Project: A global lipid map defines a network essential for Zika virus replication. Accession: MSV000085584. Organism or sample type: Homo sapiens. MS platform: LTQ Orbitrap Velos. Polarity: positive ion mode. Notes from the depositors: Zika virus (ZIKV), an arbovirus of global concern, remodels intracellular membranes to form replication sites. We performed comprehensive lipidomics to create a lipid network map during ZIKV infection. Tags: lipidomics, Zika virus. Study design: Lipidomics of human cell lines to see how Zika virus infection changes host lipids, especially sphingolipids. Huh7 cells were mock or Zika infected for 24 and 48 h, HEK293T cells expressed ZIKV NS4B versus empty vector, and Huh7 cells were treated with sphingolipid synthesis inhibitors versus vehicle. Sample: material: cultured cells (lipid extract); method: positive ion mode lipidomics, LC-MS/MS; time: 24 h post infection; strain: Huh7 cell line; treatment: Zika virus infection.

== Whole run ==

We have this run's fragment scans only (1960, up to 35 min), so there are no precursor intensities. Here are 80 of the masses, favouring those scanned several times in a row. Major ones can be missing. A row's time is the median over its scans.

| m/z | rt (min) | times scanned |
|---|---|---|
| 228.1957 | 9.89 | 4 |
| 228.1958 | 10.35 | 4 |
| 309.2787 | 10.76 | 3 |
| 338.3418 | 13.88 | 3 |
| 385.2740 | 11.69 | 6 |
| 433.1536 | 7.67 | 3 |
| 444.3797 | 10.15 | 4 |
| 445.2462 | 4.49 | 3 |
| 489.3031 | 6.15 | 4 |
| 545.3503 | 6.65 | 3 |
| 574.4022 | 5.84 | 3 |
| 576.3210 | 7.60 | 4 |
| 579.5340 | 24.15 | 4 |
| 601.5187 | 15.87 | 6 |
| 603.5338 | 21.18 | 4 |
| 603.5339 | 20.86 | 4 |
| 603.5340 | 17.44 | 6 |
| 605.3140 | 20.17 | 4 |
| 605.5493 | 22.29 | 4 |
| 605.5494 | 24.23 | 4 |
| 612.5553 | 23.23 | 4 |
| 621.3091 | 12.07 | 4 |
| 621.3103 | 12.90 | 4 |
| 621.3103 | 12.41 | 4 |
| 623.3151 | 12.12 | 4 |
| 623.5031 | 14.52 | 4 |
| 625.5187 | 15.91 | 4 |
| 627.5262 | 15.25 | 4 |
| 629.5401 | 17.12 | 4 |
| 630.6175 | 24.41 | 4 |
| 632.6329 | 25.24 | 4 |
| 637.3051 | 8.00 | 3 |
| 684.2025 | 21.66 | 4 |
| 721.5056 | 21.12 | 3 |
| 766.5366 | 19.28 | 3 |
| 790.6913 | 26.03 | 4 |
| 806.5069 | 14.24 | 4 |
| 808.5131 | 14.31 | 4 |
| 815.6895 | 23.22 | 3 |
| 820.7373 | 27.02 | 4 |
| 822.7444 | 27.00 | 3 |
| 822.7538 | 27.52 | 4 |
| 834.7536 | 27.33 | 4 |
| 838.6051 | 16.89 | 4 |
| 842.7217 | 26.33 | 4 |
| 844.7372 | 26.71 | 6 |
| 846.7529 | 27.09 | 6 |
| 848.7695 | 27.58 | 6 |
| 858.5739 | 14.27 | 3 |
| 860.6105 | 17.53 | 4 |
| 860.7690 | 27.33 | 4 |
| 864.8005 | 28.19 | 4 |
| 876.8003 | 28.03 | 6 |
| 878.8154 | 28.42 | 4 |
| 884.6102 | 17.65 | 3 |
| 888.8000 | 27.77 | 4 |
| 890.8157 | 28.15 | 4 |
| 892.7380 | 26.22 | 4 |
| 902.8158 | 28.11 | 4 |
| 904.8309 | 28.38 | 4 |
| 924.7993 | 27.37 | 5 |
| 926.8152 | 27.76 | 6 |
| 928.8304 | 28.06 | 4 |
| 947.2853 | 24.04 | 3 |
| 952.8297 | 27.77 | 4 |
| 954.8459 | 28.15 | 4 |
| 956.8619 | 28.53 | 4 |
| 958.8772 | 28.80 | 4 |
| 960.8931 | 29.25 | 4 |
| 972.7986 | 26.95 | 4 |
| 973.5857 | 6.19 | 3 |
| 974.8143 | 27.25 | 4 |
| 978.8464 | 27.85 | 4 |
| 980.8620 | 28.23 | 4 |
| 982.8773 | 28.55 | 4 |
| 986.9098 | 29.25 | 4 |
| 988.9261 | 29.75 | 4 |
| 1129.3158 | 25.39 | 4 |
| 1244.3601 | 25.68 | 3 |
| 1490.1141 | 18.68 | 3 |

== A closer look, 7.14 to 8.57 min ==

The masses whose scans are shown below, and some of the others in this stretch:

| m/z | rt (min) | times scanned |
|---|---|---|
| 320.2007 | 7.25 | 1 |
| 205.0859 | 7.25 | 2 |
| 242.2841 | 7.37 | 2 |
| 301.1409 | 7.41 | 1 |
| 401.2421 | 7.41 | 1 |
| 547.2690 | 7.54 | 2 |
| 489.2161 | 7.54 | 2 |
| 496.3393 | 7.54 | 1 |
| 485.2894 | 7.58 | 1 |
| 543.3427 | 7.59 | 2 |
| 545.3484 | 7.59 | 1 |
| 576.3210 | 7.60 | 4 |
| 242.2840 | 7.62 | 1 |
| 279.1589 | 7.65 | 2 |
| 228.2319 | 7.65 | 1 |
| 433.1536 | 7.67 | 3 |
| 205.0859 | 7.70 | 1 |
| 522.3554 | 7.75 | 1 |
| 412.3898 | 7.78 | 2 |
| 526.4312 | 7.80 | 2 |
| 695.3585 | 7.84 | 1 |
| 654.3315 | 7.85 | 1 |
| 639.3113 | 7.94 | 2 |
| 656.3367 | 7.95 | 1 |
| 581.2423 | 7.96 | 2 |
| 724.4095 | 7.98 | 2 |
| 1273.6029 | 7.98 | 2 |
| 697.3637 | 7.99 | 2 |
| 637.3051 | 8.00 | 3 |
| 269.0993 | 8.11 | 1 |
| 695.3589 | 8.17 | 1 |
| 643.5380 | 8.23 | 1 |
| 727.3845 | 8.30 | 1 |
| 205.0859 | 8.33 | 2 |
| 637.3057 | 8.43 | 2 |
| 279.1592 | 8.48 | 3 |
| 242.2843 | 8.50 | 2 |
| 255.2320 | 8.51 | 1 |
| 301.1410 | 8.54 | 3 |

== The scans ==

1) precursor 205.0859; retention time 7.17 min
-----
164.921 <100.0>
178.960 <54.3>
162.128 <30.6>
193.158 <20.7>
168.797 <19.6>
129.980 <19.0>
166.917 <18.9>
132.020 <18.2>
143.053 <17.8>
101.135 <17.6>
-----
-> Likely inorganic or metal-containing ion. This scan alone may not settle the call.

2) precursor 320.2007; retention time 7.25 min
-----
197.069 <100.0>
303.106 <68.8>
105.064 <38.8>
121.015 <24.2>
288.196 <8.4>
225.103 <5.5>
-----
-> Composition C22H26NO+; not identified further. This scan alone may not settle the call. Much of the strong signal is not assigned to this ion.

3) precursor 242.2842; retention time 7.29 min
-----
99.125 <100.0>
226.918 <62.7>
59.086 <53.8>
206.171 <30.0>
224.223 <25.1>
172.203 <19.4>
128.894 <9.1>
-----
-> Composition C16H36N+; not identified further.

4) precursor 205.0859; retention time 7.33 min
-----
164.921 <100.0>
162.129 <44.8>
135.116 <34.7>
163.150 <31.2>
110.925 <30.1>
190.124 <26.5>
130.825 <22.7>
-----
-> Likely inorganic or metal-containing ion. This scan alone may not settle the call.

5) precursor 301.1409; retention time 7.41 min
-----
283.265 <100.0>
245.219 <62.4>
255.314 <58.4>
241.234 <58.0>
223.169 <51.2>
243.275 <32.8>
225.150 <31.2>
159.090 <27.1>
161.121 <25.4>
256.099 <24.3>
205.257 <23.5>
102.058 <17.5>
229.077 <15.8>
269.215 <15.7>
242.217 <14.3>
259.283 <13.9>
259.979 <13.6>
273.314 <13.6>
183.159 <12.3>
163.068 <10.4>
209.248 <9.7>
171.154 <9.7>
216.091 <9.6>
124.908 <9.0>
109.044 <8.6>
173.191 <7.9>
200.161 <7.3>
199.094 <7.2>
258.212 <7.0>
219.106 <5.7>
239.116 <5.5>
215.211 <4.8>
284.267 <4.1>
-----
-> Composition C16H22NaO4+; not identified further. Another ion of the same compound would help confirm this.

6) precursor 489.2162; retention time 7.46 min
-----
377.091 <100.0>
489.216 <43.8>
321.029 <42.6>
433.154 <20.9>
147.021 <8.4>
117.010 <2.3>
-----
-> Neutral losses: C4H8 to 433.154. Candidate ion formulas, none certain: C23H39O7P2+ 0.37. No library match.

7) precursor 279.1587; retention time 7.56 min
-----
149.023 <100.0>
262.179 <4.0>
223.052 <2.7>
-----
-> Ion C16H23O4+, likely [M+H]+ of C16H22O4; structure open.
Fragment ions: 149.023: C8H5O3+
Chance of each structure for C16H22O4 [M+H]+: Diisobutyl phthalate, CC(C)COC(=O)c1ccccc1C(=O)OCC(C)C, p=29% | Dibutyl phthalate, CCCCOC(=O)c1ccccc1C(=O)OCCCC, p=7% | Octyl hydrogen phthalate, CCCCCCCCOC(=O)c1ccccc1C(=O)O, p=6% | none of these, p=58%

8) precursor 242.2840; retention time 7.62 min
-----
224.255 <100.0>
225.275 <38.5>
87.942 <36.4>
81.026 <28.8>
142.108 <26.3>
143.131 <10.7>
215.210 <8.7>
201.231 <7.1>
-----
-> Composition C16H36N+; not identified further. Much of the strong signal is not assigned to this ion.

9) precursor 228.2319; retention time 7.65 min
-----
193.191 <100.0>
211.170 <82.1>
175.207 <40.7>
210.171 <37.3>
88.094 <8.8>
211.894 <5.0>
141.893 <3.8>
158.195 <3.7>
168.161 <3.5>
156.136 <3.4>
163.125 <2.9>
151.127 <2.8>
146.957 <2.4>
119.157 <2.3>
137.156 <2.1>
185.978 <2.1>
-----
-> Best ion formula, uncertain: C14H30NO+. This scan alone may not settle the call. Much of the strong signal is not assigned to this ion.

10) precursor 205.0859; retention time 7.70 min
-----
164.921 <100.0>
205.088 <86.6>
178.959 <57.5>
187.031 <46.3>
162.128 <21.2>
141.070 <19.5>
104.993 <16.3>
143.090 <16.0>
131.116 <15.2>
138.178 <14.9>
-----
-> Likely inorganic or metal-containing ion. This scan alone may not settle the call.

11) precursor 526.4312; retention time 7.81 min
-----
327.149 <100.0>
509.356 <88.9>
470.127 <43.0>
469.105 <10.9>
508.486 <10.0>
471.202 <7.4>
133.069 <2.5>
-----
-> Composition C27H60NO8+; not identified further. This scan alone may not settle the call. Much of the strong signal is not assigned to this ion.

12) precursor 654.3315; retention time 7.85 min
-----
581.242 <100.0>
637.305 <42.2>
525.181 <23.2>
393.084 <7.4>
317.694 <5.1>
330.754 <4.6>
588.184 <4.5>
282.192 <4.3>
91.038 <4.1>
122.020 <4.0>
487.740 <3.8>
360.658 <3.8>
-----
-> Best ion formula, uncertain: C33H54NO8P2+.
Fragment ions: 525.181: C25H35O8P2+ | 581.242: C29H43O8P2+ (C4H11N lost) | 637.305: C33H51O8P2+ (NH3 lost)
Chance of each structure for C33H50O8P2 [M+NH4]+: CC(C)(C)c1ccc(OP2(=O)OCC3(CO2)COP(=O)(Oc2ccc(C(C)(C)C)cc2C(C)(C)C)OC3)c(C(C)(C)C)c1, p=33% | none of these, p=67%

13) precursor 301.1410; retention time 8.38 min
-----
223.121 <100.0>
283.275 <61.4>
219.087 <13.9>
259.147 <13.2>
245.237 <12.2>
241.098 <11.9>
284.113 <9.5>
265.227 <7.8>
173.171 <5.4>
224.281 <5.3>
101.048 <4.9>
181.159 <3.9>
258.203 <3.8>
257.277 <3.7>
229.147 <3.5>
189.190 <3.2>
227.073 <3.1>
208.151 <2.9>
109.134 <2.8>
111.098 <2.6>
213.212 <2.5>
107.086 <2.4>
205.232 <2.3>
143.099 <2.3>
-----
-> Composition C16H22NaO4+; not identified further. Another ion of the same compound would help confirm this. Much of the strong signal is not assigned to this ion.

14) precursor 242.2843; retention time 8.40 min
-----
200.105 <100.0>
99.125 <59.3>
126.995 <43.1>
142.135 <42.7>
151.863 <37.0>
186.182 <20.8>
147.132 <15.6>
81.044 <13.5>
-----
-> Best ion formula, uncertain: C16H36N+. Much of the strong signal is not assigned to this ion.

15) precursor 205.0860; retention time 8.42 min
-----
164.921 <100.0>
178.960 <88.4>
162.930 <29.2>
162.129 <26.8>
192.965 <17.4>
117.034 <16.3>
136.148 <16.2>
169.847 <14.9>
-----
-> Likely inorganic or metal-containing ion.

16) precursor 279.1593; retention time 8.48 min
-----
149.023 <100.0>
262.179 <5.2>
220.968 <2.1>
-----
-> Ion C16H23O4+, likely [M+H]+ of C16H22O4; structure open. Class: Benzene and substituted derivatives.
Fragment ions: 149.023: C8H5O3+

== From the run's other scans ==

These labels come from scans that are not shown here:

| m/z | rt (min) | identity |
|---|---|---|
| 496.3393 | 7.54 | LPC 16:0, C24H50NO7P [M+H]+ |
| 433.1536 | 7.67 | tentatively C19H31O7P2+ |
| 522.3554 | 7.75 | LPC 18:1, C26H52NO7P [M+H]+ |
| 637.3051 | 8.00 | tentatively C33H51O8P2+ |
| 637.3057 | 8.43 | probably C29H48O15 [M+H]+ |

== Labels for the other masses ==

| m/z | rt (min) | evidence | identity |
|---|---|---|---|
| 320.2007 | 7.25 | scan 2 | probably C22H26NO+ (the spectrum may be mixed) |
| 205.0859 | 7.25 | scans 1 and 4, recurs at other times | probably an inorganic or metal-containing ion (perhaps background, or a peak's tail) |
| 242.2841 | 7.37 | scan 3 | probably C16H36N+ |
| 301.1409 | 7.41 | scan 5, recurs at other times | probably C16H22NaO4+ (perhaps background, or a peak's tail) |
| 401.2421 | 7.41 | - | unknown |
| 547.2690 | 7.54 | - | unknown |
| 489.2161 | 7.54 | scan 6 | unknown |
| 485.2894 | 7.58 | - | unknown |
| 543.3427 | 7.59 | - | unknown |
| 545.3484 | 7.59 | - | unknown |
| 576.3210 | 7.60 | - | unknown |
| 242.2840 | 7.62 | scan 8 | probably C16H36N+ (the spectrum may be mixed) |
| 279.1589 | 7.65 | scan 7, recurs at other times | probably C16H22O4 [M+H]+ (perhaps background, or a peak's tail) |
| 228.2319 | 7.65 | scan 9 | tentatively C14H30NO+ (the spectrum may be mixed) |
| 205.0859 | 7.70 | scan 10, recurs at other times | probably an inorganic or metal-containing ion (perhaps background, or a peak's tail) |
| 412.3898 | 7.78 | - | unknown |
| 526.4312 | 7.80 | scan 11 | probably C27H60NO8+ (the spectrum may be mixed) |
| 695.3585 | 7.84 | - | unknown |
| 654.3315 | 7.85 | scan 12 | tentatively C33H54NO8P2+ |
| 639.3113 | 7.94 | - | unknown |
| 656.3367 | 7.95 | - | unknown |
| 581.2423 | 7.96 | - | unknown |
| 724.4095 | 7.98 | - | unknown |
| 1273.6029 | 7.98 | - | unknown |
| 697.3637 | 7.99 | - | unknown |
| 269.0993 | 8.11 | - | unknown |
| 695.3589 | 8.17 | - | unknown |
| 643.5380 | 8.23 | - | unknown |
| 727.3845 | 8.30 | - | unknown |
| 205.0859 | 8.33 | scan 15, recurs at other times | probably an inorganic or metal-containing ion (perhaps background, or a peak's tail) |
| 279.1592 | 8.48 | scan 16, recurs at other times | probably C16H22O4 [M+H]+ (perhaps background, or a peak's tail) |
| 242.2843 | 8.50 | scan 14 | tentatively C16H36N+ (the spectrum may be mixed) |
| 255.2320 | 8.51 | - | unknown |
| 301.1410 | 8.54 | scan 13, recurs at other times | probably C16H22NaO4+ (the spectrum may be mixed) (perhaps background, or a peak's tail) |